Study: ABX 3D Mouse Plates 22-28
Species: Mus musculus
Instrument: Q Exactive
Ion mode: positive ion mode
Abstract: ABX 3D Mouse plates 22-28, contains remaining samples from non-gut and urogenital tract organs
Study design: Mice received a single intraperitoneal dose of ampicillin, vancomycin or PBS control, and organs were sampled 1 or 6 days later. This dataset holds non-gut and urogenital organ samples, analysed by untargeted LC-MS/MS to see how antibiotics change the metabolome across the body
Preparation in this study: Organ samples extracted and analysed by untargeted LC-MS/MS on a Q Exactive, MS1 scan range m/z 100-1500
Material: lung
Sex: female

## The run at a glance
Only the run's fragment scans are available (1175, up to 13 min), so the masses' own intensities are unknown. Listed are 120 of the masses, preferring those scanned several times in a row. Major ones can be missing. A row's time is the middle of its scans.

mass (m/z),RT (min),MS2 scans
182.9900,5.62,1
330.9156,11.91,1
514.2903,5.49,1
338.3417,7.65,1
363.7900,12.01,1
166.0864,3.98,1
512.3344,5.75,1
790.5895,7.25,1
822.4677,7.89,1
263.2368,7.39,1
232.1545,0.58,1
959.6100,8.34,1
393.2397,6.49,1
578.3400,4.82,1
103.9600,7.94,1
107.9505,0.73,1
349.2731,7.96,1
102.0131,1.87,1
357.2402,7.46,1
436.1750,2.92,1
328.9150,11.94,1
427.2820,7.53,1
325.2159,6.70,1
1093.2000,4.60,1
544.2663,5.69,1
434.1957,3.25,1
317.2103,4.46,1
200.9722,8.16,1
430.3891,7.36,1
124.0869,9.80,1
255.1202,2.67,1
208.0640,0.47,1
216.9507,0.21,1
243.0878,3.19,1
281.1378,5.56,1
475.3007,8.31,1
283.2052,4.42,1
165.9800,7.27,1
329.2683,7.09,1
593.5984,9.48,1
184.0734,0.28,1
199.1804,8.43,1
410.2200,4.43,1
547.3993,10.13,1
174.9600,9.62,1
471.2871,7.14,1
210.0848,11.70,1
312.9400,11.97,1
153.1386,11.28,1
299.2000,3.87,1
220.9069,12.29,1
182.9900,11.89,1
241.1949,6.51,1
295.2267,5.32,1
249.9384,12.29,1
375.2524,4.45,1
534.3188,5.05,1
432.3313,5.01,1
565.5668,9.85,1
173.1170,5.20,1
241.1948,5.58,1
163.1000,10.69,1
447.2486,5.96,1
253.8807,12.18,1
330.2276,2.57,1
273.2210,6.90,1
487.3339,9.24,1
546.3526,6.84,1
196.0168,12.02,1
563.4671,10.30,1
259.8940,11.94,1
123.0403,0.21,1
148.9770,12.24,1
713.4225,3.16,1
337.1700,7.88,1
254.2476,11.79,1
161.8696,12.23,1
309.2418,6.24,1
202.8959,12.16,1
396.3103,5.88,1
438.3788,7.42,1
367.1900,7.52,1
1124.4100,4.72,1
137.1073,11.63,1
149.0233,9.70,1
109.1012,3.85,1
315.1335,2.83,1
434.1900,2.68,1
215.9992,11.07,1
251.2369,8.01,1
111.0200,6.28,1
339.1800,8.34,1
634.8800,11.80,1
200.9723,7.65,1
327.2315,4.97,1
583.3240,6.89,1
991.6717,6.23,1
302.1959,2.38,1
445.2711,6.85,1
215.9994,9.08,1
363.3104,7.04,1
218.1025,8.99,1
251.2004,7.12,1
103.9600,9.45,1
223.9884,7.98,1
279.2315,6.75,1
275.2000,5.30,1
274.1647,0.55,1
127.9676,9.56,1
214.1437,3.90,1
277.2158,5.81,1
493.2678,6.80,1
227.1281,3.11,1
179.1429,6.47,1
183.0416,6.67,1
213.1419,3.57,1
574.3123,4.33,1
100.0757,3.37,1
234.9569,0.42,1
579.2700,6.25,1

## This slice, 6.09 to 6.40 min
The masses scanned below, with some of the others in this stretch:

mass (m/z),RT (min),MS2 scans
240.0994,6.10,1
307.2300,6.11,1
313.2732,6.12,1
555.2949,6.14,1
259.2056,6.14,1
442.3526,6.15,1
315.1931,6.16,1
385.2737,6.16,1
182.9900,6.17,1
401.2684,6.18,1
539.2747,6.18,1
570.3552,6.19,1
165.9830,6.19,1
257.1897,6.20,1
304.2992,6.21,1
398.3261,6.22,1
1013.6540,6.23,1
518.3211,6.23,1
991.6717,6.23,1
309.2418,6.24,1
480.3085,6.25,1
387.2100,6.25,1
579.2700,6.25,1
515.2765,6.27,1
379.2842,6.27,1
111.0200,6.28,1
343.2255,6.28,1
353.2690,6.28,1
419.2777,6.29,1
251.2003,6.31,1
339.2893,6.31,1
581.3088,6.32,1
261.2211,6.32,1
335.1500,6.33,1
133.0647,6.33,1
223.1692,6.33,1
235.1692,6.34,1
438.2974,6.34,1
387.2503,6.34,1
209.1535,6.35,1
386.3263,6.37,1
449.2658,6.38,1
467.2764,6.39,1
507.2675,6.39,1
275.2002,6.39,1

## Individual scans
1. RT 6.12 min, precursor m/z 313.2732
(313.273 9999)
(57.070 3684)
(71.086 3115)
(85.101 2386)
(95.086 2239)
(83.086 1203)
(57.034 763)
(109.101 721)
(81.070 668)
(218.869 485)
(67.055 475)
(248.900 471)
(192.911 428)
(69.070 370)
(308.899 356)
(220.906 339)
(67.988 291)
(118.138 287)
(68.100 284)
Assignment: Ion formula C19H37O3+; adduct and structure open. Class: Glycerolipids. May be an in-source fragment.
Peak formulas, by exact mass: m/z 313.273 C19H37O3+ (precursor); m/z 109.101 C8H13+; m/z 95.086 C7H11+; m/z 85.101 C6H13+; m/z 83.086 C6H11+; m/z 81.070 C6H9+; m/z 71.086 C5H11+; m/z 69.070 C5H9+; m/z 67.055 C5H7+; m/z 57.070 C4H9+; m/z 57.034 C3H5O+

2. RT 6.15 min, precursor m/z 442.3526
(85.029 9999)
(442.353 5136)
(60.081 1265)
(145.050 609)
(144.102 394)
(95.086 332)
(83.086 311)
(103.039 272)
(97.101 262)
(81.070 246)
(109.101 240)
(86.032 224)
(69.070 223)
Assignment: Level 3: CAR 18:1;O | C25H47NO5 | [M+H]+.
Peak formulas, by exact mass: m/z 442.353 C25H48NO5+ (precursor); m/z 145.050 C6H9O4+; m/z 85.029 C4H5O2+; m/z 60.081 C3H10N+

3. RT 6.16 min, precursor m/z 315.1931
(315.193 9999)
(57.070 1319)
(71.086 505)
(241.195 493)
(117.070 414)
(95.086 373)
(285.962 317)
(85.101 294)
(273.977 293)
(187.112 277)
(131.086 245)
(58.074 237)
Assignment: Ion formula C18H28NaO3+; adduct and structure open. Another ion of the same compound would help confirm this.
Peak formulas, by exact mass: m/z 315.193 C18H28NaO3+ (precursor); m/z 241.195 C18H25+; m/z 187.112 C13H15O+; m/z 131.086 C10H11+; m/z 117.070 C9H9+; m/z 95.086 C7H11+; m/z 85.101 C6H13+; m/z 71.086 C5H11+; m/z 57.070 C4H9+

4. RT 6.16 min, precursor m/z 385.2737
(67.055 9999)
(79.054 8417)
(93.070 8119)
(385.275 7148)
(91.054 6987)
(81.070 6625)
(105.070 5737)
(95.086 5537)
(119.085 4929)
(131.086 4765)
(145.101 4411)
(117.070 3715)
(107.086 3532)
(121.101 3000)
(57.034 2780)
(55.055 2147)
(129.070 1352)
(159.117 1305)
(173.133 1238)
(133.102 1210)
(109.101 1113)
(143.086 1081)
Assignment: Ion formula C25H37O3+; adduct and structure open.
Peak formulas, by exact mass: m/z 385.275 C25H37O3+ (precursor); m/z 173.133 C13H17+; m/z 159.117 C12H15+; m/z 145.101 C11H13+; m/z 143.086 C11H11+; m/z 133.102 C10H13+; m/z 131.086 C10H11+; m/z 129.070 C10H9+; m/z 121.101 C9H13+; m/z 119.085 C9H11+; m/z 117.070 C9H9+; m/z 109.101 C8H13+; m/z 107.086 C8H11+; m/z 105.070 C8H9+; m/z 95.086 C7H11+; m/z 93.070 C7H9+; m/z 91.054 C7H7+; m/z 81.070 C6H9+; m/z 79.054 C6H7+; m/z 67.055 C5H7+; m/z 57.034 C3H5O+; m/z 55.055 C4H7+

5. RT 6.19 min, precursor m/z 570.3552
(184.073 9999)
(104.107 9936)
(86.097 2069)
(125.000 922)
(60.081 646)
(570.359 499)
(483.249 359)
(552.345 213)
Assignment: LPC 22:5, C30H52NO7P, [M+H]+; lysophosphatidylcholine by its class-specific fragments.
Peak formulas, by exact mass: m/z 570.359 C30H53NO7P+ (precursor); m/z 184.073 C5H15NO4P+; m/z 125.000 C2H6O4P+; m/z 104.107 C5H14NO+; m/z 86.097 C5H12N+; m/z 60.081 C3H10N+

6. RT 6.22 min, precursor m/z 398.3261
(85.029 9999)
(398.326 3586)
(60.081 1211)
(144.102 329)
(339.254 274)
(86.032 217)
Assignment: Ion formula C23H44NO4+; adduct and structure open.
Peak formulas, by exact mass: m/z 398.326 C23H44NO4+ (precursor); m/z 85.029 C4H5O2+; m/z 60.081 C3H10N+

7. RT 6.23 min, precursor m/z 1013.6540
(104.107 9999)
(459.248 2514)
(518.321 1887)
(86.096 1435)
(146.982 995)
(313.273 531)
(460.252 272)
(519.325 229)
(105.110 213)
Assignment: Ion formula C48H100N2NaO14P2+; adduct and structure open.
Peak formulas, by exact mass: m/z 518.321 C24H50NNaO7P+; m/z 313.273 C19H37O3+; m/z 146.982 C2H5NaO4P+; m/z 104.107 C5H14NO+; m/z 86.096 C5H12N+

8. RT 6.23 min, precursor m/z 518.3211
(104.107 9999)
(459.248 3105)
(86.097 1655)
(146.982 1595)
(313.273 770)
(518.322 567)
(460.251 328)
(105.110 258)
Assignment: LPC 16:0, C24H50NO7P, [M+Na]+ (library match).
Peak formulas, by exact mass: m/z 518.322 C24H50NNaO7P+ (precursor); m/z 459.248 C21H41NaO7P+ (C3H9N lost); m/z 313.273 C19H37O3+; m/z 146.982 C2H5NaO4P+; m/z 104.107 C5H14NO+; m/z 86.097 C5H12N+

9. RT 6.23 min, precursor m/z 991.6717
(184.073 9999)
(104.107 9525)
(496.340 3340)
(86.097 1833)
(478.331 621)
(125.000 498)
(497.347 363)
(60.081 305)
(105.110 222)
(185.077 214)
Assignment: Comes out with scan 8, and the two masses fit one molecule, C24H50NO7P, as [M+Na]+ there and [2M+H]+ here. So this ion is probably C48H101N2O14P2+.
Peak formulas, by exact mass: m/z 496.340 C24H51NO7P+; m/z 184.073 C5H15NO4P+; m/z 125.000 C2H6O4P+; m/z 104.107 C5H14NO+; m/z 86.097 C5H12N+

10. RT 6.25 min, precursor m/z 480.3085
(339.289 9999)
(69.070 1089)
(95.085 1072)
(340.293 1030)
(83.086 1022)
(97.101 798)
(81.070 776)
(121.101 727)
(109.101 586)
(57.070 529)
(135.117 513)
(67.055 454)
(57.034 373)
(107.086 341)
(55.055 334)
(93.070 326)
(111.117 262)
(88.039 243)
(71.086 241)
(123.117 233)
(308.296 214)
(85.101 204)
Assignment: LPE 18:1, C23H46NO7P, [M+H]+; lysophosphatidylethanolamine by its class-specific fragments.
Peak formulas, by exact mass: m/z 339.289 C21H39O3+; m/z 135.117 C10H15+; m/z 121.101 C9H13+; m/z 109.101 C8H13+; m/z 97.101 C7H13+; m/z 95.085 C7H11+; m/z 83.086 C6H11+; m/z 81.070 C6H9+; m/z 69.070 C5H9+; m/z 67.055 C5H7+; m/z 57.070 C4H9+

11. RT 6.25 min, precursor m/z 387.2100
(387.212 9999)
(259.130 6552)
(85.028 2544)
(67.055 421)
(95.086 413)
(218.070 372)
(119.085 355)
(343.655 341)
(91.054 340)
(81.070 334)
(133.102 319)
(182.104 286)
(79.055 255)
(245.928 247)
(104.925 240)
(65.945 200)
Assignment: By mass alone: 119.085 C9H11+, 95.086 C7H11+, 91.054 C7H7+, 85.028 C4H5O2+, 81.070 C6H9+, 67.055 C5H7+.

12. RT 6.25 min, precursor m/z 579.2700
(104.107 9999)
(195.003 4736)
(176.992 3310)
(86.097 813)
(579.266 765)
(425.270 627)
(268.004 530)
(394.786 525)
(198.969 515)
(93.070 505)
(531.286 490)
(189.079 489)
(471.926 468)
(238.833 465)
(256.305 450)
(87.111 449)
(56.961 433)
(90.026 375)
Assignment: Ion formula C28H45NaO9P+; adduct and structure open. This scan alone may not settle the call. Some main peaks are unassigned, so the spectrum may be mixed.

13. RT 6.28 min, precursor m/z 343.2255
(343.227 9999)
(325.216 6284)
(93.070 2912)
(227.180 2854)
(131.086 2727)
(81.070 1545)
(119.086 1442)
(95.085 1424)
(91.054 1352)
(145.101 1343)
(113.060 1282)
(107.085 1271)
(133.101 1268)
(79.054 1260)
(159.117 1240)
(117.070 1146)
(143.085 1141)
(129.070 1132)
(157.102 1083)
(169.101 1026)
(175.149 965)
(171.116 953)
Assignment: Ion formula C22H31O3+; adduct and structure open.
Peak formulas, by exact mass: m/z 343.227 C22H31O3+ (precursor); m/z 325.216 C22H29O2+ (H2O lost); m/z 227.180 C17H23+; m/z 175.149 C13H19+; m/z 169.101 C13H13+; m/z 159.117 C12H15+; m/z 157.102 C12H13+; m/z 145.101 C11H13+; m/z 143.085 C11H11+; m/z 133.101 C10H13+; m/z 131.086 C10H11+; m/z 129.070 C10H9+; m/z 119.086 C9H11+; m/z 117.070 C9H9+; m/z 113.060 C6H9O2+; m/z 107.085 C8H11+; m/z 95.085 C7H11+; m/z 93.070 C7H9+; m/z 91.054 C7H7+; m/z 81.070 C6H9+; m/z 79.054 C6H7+
Structure candidates for C22H32O4 [M+H-H2O]+, most likely first: 8% Iloprost, CC#CCC(C)C(O)C=CC1C(O)CC2CC(=CCCCC(=O)O)CC21; 92% not listed

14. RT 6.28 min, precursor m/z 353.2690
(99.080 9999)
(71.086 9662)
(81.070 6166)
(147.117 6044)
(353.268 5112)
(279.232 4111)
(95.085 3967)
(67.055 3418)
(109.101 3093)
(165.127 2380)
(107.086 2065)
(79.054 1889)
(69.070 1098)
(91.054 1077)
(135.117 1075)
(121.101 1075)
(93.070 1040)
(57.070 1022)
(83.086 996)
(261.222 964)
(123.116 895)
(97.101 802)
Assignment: Ion formula C21H37O4+; adduct and structure open.
Peak formulas, by exact mass: m/z 353.268 C21H37O4+ (precursor); m/z 279.232 C18H31O2+ (C3H6O2 lost); m/z 261.222 C18H29O+ (C3H8O3 lost); m/z 165.127 C11H17O+; m/z 147.117 C11H15+; m/z 135.117 C10H15+; m/z 123.116 C9H15+; m/z 121.101 C9H13+; m/z 109.101 C8H13+; m/z 107.086 C8H11+; m/z 99.080 C6H11O+; m/z 97.101 C7H13+; m/z 95.085 C7H11+; m/z 93.070 C7H9+; m/z 91.054 C7H7+; m/z 83.086 C6H11+; m/z 81.070 C6H9+; m/z 79.054 C6H7+; m/z 71.086 C5H11+; m/z 69.070 C5H9+; m/z 67.055 C5H7+; m/z 57.070 C4H9+

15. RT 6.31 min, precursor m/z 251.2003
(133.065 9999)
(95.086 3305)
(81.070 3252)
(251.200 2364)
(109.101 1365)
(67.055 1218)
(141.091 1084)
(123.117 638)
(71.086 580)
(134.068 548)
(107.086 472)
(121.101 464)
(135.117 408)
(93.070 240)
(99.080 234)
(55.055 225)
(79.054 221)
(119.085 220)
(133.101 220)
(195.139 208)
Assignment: Ion formula C16H27O2+; adduct and structure open.
Peak formulas, by exact mass: m/z 251.200 C16H27O2+ (precursor); m/z 141.091 C8H13O2+; m/z 135.117 C10H15+; m/z 133.065 C9H9O+; m/z 123.117 C9H15+; m/z 121.101 C9H13+; m/z 109.101 C8H13+; m/z 107.086 C8H11+; m/z 95.086 C7H11+; m/z 81.070 C6H9+; m/z 71.086 C5H11+; m/z 67.055 C5H7+

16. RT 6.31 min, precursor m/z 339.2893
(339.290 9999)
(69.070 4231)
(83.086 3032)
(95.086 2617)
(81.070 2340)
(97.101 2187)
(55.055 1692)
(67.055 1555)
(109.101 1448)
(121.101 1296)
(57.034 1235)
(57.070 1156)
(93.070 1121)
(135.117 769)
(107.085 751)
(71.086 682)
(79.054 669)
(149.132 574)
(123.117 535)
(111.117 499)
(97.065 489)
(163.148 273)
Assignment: Ion formula C21H39O3+; adduct and structure open. Class: Glycerolipids.
Peak formulas, by exact mass: m/z 339.290 C21H39O3+ (precursor); m/z 163.148 C12H19+; m/z 149.132 C11H17+; m/z 135.117 C10H15+; m/z 123.117 C9H15+; m/z 121.101 C9H13+; m/z 111.117 C8H15+; m/z 109.101 C8H13+; m/z 107.085 C8H11+; m/z 97.101 C7H13+; m/z 97.065 C6H9O+; m/z 95.086 C7H11+; m/z 93.070 C7H9+; m/z 83.086 C6H11+; m/z 81.070 C6H9+; m/z 79.054 C6H7+; m/z 71.086 C5H11+; m/z 69.070 C5H9+; m/z 67.055 C5H7+; m/z 57.070 C4H9+; m/z 57.034 C3H5O+; m/z 55.055 C4H7+

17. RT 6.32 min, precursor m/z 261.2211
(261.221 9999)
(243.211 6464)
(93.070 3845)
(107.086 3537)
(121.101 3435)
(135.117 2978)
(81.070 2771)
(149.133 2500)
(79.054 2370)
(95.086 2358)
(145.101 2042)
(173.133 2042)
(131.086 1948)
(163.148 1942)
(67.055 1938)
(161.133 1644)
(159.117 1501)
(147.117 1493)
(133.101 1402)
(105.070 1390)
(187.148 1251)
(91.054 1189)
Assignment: Ion formula C18H29O+; adduct and structure open. May be an in-source fragment.
Peak formulas, by exact mass: m/z 261.221 C18H29O+ (precursor); m/z 243.211 C18H27+ (H2O lost); m/z 187.148 C14H19+ (C4H10O lost); m/z 173.133 C13H17+ (C5H12O lost); m/z 163.148 C12H19+ (C6H10O lost); m/z 161.133 C12H17+; m/z 159.117 C12H15+; m/z 149.133 C11H17+; m/z 147.117 C11H15+; m/z 145.101 C11H13+; m/z 135.117 C10H15+; m/z 133.101 C10H13+; m/z 131.086 C10H11+; m/z 121.101 C9H13+; m/z 107.086 C8H11+; m/z 105.070 C8H9+; m/z 95.086 C7H11+; m/z 93.070 C7H9+; m/z 91.054 C7H7+; m/z 81.070 C6H9+; m/z 79.054 C6H7+; m/z 67.055 C5H7+

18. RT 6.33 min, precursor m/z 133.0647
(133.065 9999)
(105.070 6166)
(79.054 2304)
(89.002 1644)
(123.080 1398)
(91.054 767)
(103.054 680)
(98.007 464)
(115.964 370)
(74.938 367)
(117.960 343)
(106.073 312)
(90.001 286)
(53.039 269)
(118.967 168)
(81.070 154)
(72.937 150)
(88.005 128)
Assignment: Ion formula C9H9O+; adduct and structure open. Class: Benzene and substituted derivatives.
Peak formulas, by exact mass: m/z 133.065 C9H9O+ (precursor); m/z 105.070 C8H9+ (CO lost); m/z 103.054 C8H7+ (CH2O lost); m/z 91.054 C7H7+ (C2H2O lost); m/z 79.054 C6H7+ (C3H2O lost); m/z 53.039 C4H5+ (C5H4O lost)

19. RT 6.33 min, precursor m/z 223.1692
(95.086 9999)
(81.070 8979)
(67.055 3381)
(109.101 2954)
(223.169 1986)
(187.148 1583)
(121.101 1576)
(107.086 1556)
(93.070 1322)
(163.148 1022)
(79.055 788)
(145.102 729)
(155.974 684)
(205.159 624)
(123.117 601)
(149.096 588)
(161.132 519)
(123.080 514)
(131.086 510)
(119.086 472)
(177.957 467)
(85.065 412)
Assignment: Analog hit: FA 17:2;O | [M+H-H2O]+ | delta -42.0470 | -C3H6. That gives C14H23O2+. The scaffold is a hypothesis.
Peak formulas, by exact mass: m/z 223.169 C14H23O2+ (precursor); m/z 187.148 C14H19+ (2 H2O lost); m/z 163.148 C12H19+ (C2H4O2 lost); m/z 149.096 C10H13O+ (C4H10O lost); m/z 145.102 C11H13+; m/z 123.117 C9H15+; m/z 123.080 C8H11O+; m/z 121.101 C9H13+; m/z 119.086 C9H11+; m/z 109.101 C8H13+; m/z 107.086 C8H11+; m/z 95.086 C7H11+; m/z 93.070 C7H9+; m/z 85.065 C5H9O+; m/z 81.070 C6H9+; m/z 79.055 C6H7+; m/z 67.055 C5H7+

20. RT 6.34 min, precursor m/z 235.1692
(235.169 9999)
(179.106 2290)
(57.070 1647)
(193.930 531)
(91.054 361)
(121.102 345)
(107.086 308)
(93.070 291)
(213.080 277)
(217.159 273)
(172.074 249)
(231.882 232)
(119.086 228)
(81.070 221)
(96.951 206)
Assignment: Ion formula C15H23O2+; adduct and structure open.
Peak formulas, by exact mass: m/z 235.169 C15H23O2+ (precursor); m/z 217.159 C15H21O+ (H2O lost); m/z 179.106 C11H15O2+ (C4H8 lost); m/z 121.102 C9H13+; m/z 119.086 C9H11+; m/z 107.086 C8H11+; m/z 93.070 C7H9+; m/z 91.054 C7H7+; m/z 81.070 C6H9+; m/z 57.070 C4H9+

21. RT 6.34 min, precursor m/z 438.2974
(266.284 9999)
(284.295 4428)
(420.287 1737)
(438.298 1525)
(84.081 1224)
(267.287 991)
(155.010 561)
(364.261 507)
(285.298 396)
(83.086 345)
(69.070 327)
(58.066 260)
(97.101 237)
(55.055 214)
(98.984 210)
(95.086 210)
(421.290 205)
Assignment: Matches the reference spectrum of LPE O-16:1: C21H44NO6P, ion [M+H]+.
Peak formulas, by exact mass: m/z 438.298 C21H45NO6P+ (precursor); m/z 420.287 C21H43NO5P+ (H2O lost); m/z 364.261 C18H39NO4P+ (C3H6O2 lost); m/z 284.295 C18H38NO+; m/z 266.284 C18H36N+; m/z 155.010 C3H8O5P+; m/z 98.984 H4O4P+; m/z 97.101 C7H13+; m/z 95.086 C7H11+; m/z 84.081 C5H10N+; m/z 83.086 C6H11+

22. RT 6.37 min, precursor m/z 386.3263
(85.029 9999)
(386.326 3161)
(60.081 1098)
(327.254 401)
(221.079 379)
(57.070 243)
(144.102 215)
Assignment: Lipid: CAR 15:0 (C22H43NO4, [M+H]+).
Peak formulas, by exact mass: m/z 386.326 C22H44NO4+ (precursor); m/z 327.254 C19H35O4+ (C3H9N lost); m/z 85.029 C4H5O2+; m/z 60.081 C3H10N+

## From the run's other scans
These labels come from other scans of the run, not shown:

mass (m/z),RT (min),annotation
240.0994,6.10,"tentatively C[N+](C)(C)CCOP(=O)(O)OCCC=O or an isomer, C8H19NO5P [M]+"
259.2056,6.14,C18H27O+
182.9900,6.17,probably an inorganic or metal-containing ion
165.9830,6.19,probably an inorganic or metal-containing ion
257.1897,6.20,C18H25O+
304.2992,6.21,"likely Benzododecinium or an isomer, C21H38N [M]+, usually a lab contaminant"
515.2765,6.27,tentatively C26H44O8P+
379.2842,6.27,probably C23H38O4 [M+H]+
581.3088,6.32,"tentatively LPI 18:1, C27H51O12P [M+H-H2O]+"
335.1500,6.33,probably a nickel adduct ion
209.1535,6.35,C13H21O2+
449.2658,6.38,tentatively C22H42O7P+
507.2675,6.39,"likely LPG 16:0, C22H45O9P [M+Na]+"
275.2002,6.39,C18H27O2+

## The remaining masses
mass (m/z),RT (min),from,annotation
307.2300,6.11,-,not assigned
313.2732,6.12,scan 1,C19H37O3+
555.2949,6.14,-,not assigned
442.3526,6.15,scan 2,"CAR 18:1;O, C25H47NO5 [M+H]+"
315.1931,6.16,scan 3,probably C18H28NaO3+
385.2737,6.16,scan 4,C25H37O3+
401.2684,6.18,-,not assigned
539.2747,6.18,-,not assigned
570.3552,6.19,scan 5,"LPC 22:5, C30H52NO7P [M+H]+"
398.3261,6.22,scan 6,C23H44NO4+
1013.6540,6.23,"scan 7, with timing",probably [2M+Na]+ of the molecule that gives 518.3211 (putatively LPC 16:0)
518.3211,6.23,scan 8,"putatively LPC 16:0, C24H50NO7P [M+Na]+"
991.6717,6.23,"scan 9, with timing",probably [2M+H]+ of the molecule that gives 518.3211 (putatively LPC 16:0)
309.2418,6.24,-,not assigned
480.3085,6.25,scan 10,"LPE 18:1, C23H46NO7P [M+H]+"
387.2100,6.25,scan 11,not assigned
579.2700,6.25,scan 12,probably C28H45NaO9P+ (the spectrum may be mixed)
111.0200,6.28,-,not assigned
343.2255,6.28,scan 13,C22H31O3+
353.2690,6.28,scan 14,C21H37O4+
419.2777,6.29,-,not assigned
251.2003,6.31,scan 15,C16H27O2+
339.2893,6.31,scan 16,C21H39O3+
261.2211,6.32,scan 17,C18H29O+
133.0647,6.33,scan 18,C9H9O+
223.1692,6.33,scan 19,C14H23O2+
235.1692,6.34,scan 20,C15H23O2+
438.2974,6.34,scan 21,"putatively LPE O-16:1, C21H44NO6P [M+H]+"
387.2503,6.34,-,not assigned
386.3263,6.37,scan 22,"CAR 15:0, C22H43NO4 [M+H]+"
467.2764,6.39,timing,probably [M+H-H2O]+ of the molecule that gives 507.2675 (likely LPG 16:0)

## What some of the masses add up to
- At 6.23 min, 3 masses probably come from one molecule, putatively LPC 16:0 (C24H50NO7P): 518.3211 [M+Na]+, 991.6717 [2M+H]+ and 1013.6540 [2M+Na]+.
- At 6.39 min, 2 masses probably come from one molecule, likely LPG 16:0 (C22H45O9P): 507.2675 [M+Na]+ and 467.2764 [M+H-H2O]+.